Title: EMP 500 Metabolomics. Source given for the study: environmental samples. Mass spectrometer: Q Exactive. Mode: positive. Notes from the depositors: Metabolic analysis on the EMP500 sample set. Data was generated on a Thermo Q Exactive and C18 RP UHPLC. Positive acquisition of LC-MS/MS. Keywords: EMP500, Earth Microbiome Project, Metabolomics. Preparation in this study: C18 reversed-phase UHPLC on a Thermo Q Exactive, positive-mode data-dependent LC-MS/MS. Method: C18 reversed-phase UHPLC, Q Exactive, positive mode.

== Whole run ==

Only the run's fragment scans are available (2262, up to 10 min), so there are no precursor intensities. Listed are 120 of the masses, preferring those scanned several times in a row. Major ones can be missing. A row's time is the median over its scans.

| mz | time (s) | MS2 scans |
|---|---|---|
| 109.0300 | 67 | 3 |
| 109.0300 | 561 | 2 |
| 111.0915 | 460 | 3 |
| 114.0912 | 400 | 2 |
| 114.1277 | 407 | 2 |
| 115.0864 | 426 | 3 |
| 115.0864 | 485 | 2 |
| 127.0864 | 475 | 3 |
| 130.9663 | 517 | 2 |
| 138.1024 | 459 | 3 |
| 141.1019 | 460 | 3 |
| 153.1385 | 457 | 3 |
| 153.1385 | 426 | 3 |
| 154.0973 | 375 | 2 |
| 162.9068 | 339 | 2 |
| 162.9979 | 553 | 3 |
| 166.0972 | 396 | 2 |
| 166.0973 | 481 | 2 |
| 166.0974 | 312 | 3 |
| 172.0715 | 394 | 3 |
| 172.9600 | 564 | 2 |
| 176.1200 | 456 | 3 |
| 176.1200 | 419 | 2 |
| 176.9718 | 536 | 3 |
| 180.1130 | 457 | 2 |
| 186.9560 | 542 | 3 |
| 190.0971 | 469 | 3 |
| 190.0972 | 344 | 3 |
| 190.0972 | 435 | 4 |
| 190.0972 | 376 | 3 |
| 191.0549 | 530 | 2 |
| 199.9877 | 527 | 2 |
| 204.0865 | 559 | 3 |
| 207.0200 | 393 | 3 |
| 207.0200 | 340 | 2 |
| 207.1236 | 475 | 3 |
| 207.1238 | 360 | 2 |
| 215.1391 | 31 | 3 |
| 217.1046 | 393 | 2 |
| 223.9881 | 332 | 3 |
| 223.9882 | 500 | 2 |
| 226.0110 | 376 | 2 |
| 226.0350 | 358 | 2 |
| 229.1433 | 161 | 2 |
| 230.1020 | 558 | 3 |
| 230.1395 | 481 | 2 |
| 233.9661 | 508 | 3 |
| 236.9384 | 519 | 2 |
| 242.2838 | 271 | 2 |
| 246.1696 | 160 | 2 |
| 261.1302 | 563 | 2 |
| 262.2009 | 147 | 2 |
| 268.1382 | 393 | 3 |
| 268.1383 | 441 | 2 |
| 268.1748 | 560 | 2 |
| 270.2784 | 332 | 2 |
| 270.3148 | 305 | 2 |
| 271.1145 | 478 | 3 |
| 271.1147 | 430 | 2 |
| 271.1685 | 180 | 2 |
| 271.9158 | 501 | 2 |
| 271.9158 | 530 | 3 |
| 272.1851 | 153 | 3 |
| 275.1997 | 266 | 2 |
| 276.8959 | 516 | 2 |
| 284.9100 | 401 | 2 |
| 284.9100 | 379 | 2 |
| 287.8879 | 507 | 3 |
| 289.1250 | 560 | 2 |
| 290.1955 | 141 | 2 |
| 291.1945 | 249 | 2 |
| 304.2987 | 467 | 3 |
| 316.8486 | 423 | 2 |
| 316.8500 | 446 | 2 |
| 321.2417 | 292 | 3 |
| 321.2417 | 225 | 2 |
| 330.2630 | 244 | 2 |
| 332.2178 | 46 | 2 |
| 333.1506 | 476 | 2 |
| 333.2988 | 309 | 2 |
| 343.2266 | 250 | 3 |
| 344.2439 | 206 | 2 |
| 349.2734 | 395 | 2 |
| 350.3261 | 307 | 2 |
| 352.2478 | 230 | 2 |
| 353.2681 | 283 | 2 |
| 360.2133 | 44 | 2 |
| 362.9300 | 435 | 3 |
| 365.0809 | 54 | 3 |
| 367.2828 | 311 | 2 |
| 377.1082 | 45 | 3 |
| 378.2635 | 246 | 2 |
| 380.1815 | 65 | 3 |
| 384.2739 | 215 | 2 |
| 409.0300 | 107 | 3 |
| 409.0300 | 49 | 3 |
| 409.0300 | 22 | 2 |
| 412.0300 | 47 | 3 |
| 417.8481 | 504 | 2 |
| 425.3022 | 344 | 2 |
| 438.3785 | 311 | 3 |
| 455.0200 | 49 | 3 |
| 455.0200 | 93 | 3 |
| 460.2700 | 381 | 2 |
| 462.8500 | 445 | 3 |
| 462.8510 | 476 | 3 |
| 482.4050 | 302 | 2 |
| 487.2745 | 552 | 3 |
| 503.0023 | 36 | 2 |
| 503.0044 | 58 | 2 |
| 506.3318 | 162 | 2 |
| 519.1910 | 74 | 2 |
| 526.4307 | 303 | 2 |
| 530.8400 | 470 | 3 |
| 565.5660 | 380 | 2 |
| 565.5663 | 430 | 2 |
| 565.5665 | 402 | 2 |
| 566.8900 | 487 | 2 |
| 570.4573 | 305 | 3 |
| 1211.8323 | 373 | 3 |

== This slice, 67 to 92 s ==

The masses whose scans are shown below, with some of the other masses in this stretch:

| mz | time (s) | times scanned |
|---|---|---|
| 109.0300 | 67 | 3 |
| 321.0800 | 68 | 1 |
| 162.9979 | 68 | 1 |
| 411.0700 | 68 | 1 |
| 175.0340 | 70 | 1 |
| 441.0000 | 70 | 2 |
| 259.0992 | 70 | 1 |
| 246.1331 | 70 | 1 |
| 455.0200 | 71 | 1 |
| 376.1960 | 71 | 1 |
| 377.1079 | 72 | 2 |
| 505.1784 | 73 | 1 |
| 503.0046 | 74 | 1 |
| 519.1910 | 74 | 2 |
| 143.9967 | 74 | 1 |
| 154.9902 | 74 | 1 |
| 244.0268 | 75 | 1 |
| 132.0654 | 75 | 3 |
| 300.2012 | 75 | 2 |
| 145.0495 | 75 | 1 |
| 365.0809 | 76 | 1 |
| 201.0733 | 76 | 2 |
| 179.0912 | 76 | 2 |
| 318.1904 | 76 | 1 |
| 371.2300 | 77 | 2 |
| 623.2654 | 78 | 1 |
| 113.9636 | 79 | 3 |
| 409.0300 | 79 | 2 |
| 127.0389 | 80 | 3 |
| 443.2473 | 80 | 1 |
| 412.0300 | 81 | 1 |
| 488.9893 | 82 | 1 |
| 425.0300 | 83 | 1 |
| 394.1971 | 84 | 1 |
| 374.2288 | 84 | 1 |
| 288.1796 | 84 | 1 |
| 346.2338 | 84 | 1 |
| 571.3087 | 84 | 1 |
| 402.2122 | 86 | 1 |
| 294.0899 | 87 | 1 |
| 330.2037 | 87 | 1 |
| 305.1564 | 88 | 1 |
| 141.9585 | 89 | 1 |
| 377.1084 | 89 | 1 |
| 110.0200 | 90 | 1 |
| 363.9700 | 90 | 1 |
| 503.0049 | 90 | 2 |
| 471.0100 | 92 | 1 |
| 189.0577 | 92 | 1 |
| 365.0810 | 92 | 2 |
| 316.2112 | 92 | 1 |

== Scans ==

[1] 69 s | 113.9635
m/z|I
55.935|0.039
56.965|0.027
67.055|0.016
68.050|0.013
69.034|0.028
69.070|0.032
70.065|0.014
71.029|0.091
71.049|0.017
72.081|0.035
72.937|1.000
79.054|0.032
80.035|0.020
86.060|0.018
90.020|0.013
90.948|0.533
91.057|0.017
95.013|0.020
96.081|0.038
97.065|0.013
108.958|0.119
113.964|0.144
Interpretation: Reads as iron adduct ion (FeC2H4NO+). Confidence 0.97.

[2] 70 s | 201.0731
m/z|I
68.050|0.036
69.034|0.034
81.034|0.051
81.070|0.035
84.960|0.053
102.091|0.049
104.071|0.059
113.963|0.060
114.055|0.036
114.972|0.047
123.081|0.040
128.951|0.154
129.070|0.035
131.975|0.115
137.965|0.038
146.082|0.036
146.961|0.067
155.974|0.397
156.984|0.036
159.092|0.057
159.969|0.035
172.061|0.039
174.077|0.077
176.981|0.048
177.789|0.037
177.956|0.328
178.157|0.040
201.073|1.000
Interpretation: Likely inorganic or metal-containing ion. Confidence 0.80.

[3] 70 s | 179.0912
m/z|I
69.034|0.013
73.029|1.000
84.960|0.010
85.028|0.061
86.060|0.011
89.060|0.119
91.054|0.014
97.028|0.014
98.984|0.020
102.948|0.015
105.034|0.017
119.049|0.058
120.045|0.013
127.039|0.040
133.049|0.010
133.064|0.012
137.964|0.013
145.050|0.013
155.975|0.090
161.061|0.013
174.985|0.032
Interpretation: Ion formula probably C7H15O5+. This spectrum alone may not be enough to confirm it. Confidence 0.83.
Possible structures for C7H14O5 [M+H]+ (probability): 0.13 2-ethoxyoxane-3,4,5-triol, CCOC1OCC(O)C(O)C1O; 0.03 5,6-dimethoxyoxane-3,4-diol, COC1OCC(O)C(O)C1OC; 0.84 other
Assigned peaks: 73.029 C3H5O2+ loss of C4H10O3; 85.028 C4H5O2+; 89.060 C4H9O2+ loss of C3H6O3

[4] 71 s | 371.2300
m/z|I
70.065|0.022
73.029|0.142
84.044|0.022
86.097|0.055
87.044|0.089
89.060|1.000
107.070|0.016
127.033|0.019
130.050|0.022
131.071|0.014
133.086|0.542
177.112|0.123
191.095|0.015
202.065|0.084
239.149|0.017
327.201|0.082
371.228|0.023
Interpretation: Fragments with one fitting formula: 133.086 C6H13O3+, 89.060 C4H9O2+, 87.044 C4H7O2+, 86.097 C5H12N+, 73.029 C3H5O2+. No formula scored well. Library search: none.

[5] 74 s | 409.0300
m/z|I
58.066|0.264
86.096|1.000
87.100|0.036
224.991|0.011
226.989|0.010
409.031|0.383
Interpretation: Fragments with one fitting formula: 86.096 C5H12N+, 58.066 C3H8N+. No formula scored well. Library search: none.

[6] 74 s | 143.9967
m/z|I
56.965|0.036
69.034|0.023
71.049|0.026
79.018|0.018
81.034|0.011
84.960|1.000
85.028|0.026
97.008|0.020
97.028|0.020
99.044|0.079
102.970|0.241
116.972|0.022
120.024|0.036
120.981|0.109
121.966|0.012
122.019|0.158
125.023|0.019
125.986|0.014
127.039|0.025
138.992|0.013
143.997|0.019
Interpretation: Likely inorganic or metal-containing ion. Confidence 0.80.

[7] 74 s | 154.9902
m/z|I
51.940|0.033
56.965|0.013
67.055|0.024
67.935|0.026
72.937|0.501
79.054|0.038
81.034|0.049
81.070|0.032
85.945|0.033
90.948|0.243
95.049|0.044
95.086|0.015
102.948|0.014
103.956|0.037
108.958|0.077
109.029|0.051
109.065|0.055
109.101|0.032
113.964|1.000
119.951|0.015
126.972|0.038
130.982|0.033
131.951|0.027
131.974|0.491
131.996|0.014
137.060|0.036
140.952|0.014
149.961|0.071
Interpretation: Likely inorganic or metal-containing ion. Confidence 0.80.

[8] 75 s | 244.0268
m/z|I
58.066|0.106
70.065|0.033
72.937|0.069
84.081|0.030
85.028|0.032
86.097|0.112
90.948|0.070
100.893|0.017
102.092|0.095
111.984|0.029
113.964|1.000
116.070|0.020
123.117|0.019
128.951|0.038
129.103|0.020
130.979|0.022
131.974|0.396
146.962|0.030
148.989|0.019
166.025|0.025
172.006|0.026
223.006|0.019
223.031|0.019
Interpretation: Likely inorganic or metal-containing ion. Confidence 0.80.

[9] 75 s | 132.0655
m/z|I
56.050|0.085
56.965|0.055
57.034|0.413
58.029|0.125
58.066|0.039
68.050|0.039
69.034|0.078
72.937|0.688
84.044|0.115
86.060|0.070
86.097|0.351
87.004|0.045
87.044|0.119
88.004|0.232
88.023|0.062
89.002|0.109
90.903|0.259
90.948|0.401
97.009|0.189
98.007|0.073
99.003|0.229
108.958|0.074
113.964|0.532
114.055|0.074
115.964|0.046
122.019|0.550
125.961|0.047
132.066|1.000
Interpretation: Ion formula probably C5H10NO3+. Much of the strong signal is not assigned to this ion.

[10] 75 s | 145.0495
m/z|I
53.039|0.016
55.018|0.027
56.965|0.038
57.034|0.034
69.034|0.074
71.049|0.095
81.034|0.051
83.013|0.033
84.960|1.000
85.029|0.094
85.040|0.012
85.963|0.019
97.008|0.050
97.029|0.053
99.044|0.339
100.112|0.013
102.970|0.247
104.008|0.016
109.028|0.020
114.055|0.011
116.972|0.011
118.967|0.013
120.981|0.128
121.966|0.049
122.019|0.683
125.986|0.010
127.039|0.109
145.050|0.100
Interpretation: Ion formula probably C6H9O4+. Much of the strong signal is not assigned to this ion.

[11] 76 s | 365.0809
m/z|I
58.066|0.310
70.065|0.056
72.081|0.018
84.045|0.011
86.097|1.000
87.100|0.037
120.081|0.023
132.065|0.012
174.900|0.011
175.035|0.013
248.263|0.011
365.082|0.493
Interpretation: Fragments with one fitting formula: 86.097 C5H12N+, 70.065 C4H8N+, 58.066 C3H8N+. Candidate ion formulas, none certain: C12H17N2O11+, score 0.30. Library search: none.

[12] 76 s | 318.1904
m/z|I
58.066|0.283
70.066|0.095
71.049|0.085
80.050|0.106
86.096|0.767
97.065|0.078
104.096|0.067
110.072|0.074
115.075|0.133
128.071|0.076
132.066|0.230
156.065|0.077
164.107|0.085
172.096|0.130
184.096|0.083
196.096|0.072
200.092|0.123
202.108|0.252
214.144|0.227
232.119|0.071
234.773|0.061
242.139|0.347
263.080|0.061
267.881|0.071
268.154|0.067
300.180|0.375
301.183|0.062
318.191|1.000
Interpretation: Ion formula probably C15H28NO6+. Confidence 0.65.
Assigned peaks: 58.066 C3H8N+; 70.066 C4H8N+; 71.049 C4H7O+; 80.050 C5H6N+; 86.096 C5H12N+; 97.065 C6H9O+; 115.075 C6H11O2+; 128.071 C6H10NO2+ loss of C9H18O4; 132.066 C5H10NO3+ loss of C10H18O3; 156.065 C7H10NO3+ loss of C8H18O3; 164.107 C10H14NO+; 172.096 C8H14NO3+ loss of C7H14O3; 184.096 C9H14NO3+ loss of C6H14O3; 200.092 C9H14NO4+ loss of C6H14O2; 202.108 C9H16NO4+ loss of C6H12O2; 214.144 C11H20NO3+ loss of C4H8O3; 232.119 C10H18NO5+ loss of C5H10O; 242.139 C12H20NO4+ loss of C3H8O2; 268.154 C14H22NO4+; 300.180 C15H26NO5+ loss of H2O; 318.191 C15H28NO6+ precursor

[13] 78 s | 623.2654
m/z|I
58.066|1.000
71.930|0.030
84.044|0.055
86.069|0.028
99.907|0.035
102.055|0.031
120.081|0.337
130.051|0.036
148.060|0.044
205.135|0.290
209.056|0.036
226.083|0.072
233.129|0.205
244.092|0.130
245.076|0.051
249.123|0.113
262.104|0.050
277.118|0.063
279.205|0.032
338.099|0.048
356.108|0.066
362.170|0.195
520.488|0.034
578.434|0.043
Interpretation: Fragments with one fitting formula: 120.081 C8H10N+, 84.044 C4H6NO+, 58.066 C3H8N+. No formula scored well. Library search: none.

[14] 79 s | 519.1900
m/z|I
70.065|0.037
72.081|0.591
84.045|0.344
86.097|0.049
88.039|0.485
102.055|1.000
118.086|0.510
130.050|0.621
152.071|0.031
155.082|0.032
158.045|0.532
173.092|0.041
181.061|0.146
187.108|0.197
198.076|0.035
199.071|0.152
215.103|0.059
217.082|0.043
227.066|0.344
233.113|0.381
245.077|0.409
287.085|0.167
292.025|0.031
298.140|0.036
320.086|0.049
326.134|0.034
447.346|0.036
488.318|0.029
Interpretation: C20H31N4O12+; most likely C20H30N4O12 as [M+H]+. No structure assigned. Confidence 0.97.
Possible structures for C20H30N4O12 [M+H]+ (probability): 0.17 CC(=O)NC(CC(=O)O)C(=O)NC(CCC(=O)O)C(=O)NC(CC(=O)O)C(=O)NC(C(=O)O)C(C)C (in silico); 0.05 CC(=O)NC(CC(=O)O)C(=O)NC(CCC(=O)O)C(=O)NC(C(=O)NC(CC(=O)O)C(=O)O)C(C)C; 0.04 CC(=O)N(C(=O)C(NC(=O)C(CCC(=O)O)NC(=O)C(N)CC(=O)O)C(C)C)C(CC(=O)O)C(=O)O; 0.74 other
Assigned peaks: 72.081 C4H10N+; 84.045 C4H6NO+; 86.097 C5H12N+; 88.039 C3H6NO2+; 102.055 C4H8NO2+; 118.086 C5H12NO2+; 130.050 C5H8NO3+; 158.045 C6H8NO4+; 173.092 C7H13N2O3+; 181.061 C8H9N2O3+; 187.108 C8H15N2O3+; 199.071 C8H11N2O4+; 215.103 C9H15N2O4+; 217.082 C8H13N2O5+; 227.066 C9H11N2O5+; 233.113 C9H17N2O5+; 245.077 C9H13N2O6+

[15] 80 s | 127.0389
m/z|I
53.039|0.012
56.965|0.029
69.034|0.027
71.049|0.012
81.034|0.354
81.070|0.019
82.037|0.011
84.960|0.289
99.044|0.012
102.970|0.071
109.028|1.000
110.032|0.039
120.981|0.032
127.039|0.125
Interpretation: The ion is C6H7O3+. Confidence 1.00.
Assigned peaks: 81.034 C5H5O+ loss of CH2O2; 109.028 C6H5O2+ loss of H2O; 127.039 C6H7O3+ precursor

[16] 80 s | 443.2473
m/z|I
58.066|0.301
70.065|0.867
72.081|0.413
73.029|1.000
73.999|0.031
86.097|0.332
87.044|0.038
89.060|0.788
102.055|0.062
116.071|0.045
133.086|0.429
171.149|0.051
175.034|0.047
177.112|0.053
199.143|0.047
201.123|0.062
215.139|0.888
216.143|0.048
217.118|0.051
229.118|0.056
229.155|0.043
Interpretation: C20H35N4O7+; most likely C20H34N4O7 as [M+H]+. No structure assigned. A better scan would help confirm this. Confidence 0.89.
Assigned peaks: 58.066 C3H8N+; 70.065 C4H8N+; 72.081 C4H10N+; 73.029 C3H5O2+; 86.097 C5H12N+; 89.060 C4H9O2+; 102.055 C4H8NO2+; 116.071 C5H10NO2+; 133.086 C6H13O3+; 171.149 C9H19N2O+; 175.034 C5H7N2O5+; 199.143 C10H19N2O2+; 201.123 C9H17N2O3+; 215.139 C10H19N2O3+; 217.118 C9H17N2O4+; 229.118 C10H17N2O4+; 229.155 C11H21N2O3+

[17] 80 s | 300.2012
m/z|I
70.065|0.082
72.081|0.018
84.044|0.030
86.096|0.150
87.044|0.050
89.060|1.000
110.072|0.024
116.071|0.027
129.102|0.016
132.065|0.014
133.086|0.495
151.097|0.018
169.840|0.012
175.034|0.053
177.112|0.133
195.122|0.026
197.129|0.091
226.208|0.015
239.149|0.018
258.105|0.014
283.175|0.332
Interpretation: Hexaethylene glycol, OCCOCCOCCOCCOCCOCCO; C12H26O7, [M+NH4]+. No standard was run. Confidence 0.97. Likely class: Organooxygen compounds.
Possible structures for C12H26O7 [M+NH4]+ (probability): 0.97 Hexaethylene glycol, OCCOCCOCCOCCOCCOCCO; 0.03 other
Assigned peaks: 87.044 C4H7O2+; 89.060 C4H9O2+ (piece *CCOCCO); 133.086 C6H13O3+ (piece *CCOCCOCCO); 283.175 C12H27O7+ loss of NH3

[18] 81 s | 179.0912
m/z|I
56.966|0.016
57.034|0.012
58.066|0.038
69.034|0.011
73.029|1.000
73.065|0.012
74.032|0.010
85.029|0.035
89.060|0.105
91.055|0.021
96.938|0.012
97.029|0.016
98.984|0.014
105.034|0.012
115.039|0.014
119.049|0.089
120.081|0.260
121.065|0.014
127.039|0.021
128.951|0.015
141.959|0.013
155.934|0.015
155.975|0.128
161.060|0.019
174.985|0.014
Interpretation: Candidate ion formulas, none certain: C7H15O5+, score 0.68. The first would be C7H14O5 as [M+H]+. If C7H15O5+: peaks explained: 89.060 C4H9O2+, 73.029 C3H5O2+. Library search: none.

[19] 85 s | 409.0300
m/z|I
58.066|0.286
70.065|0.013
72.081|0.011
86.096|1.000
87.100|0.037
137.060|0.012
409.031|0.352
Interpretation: Fragments with one fitting formula: 86.096 C5H12N+, 58.066 C3H8N+. Candidate ion formulas, none certain: C20H13N2O4S2+, score 0.54; C18H19BrClN2O2+, score 0.36. The first would be C20H12N2O4S2 as [M+H]+. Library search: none.

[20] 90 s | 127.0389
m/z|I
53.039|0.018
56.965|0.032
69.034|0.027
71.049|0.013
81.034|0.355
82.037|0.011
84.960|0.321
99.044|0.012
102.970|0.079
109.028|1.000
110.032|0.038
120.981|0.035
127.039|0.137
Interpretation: The ion is C6H7O3+. Confidence 1.00.
Assigned peaks: 81.034 C5H5O+ loss of CH2O2; 109.028 C6H5O2+ loss of H2O; 127.039 C6H7O3+ precursor

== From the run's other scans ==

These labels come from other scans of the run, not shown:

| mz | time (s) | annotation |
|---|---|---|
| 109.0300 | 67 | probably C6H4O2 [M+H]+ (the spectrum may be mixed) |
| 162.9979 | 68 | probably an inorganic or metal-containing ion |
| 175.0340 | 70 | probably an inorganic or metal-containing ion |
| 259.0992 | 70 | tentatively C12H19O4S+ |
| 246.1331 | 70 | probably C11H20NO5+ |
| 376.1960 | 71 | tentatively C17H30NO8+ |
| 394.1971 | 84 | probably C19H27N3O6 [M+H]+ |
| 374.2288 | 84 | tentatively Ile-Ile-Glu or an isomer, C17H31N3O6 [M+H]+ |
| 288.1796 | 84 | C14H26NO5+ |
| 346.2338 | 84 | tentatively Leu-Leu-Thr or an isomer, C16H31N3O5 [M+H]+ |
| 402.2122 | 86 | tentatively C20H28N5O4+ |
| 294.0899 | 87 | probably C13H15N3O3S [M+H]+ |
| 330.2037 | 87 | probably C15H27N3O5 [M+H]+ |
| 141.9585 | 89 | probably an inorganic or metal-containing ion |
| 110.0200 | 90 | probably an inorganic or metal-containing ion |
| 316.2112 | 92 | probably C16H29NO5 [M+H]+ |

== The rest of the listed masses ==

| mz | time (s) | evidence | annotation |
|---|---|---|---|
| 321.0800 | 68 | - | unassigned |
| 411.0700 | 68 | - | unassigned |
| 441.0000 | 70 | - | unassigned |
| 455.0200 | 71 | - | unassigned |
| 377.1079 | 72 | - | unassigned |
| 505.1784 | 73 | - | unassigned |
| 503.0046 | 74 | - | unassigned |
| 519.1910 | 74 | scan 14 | probably C20H30N4O12 [M+H]+ |
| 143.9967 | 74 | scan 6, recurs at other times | probably an inorganic or metal-containing ion (perhaps background, or a peak's tail) |
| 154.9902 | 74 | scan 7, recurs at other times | probably an inorganic or metal-containing ion (perhaps background, or a peak's tail) |
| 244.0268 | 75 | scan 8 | probably an inorganic or metal-containing ion |
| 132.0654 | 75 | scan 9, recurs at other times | tentatively C5H10NO3+ (the spectrum may be mixed) (perhaps background, or a peak's tail) |
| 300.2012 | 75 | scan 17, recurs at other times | Hexaethylene glycol, C12H26O7 [M+NH4]+, usually a lab contaminant (perhaps background, or a peak's tail) |
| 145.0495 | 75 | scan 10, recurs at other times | tentatively C6H9O4+ (the spectrum may be mixed) (perhaps background, or a peak's tail) |
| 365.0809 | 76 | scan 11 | unassigned |
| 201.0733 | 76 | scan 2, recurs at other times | probably an inorganic or metal-containing ion (perhaps background, or a peak's tail) |
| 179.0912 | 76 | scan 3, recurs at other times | tentatively C7H15O5+ (perhaps background, or a peak's tail) |
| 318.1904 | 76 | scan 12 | tentatively C15H28NO6+ |
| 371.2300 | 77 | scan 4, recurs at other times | unassigned (perhaps background, or a peak's tail) |
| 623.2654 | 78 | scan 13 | unassigned |
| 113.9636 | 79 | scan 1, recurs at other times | probably an iron adduct ion (perhaps background, or a peak's tail) |
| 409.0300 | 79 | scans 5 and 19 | unassigned |
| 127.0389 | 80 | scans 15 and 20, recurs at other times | C6H7O3+ (perhaps background, or a peak's tail) |
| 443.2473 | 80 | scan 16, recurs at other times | probably C20H34N4O7 [M+H]+ (perhaps background, or a peak's tail) |
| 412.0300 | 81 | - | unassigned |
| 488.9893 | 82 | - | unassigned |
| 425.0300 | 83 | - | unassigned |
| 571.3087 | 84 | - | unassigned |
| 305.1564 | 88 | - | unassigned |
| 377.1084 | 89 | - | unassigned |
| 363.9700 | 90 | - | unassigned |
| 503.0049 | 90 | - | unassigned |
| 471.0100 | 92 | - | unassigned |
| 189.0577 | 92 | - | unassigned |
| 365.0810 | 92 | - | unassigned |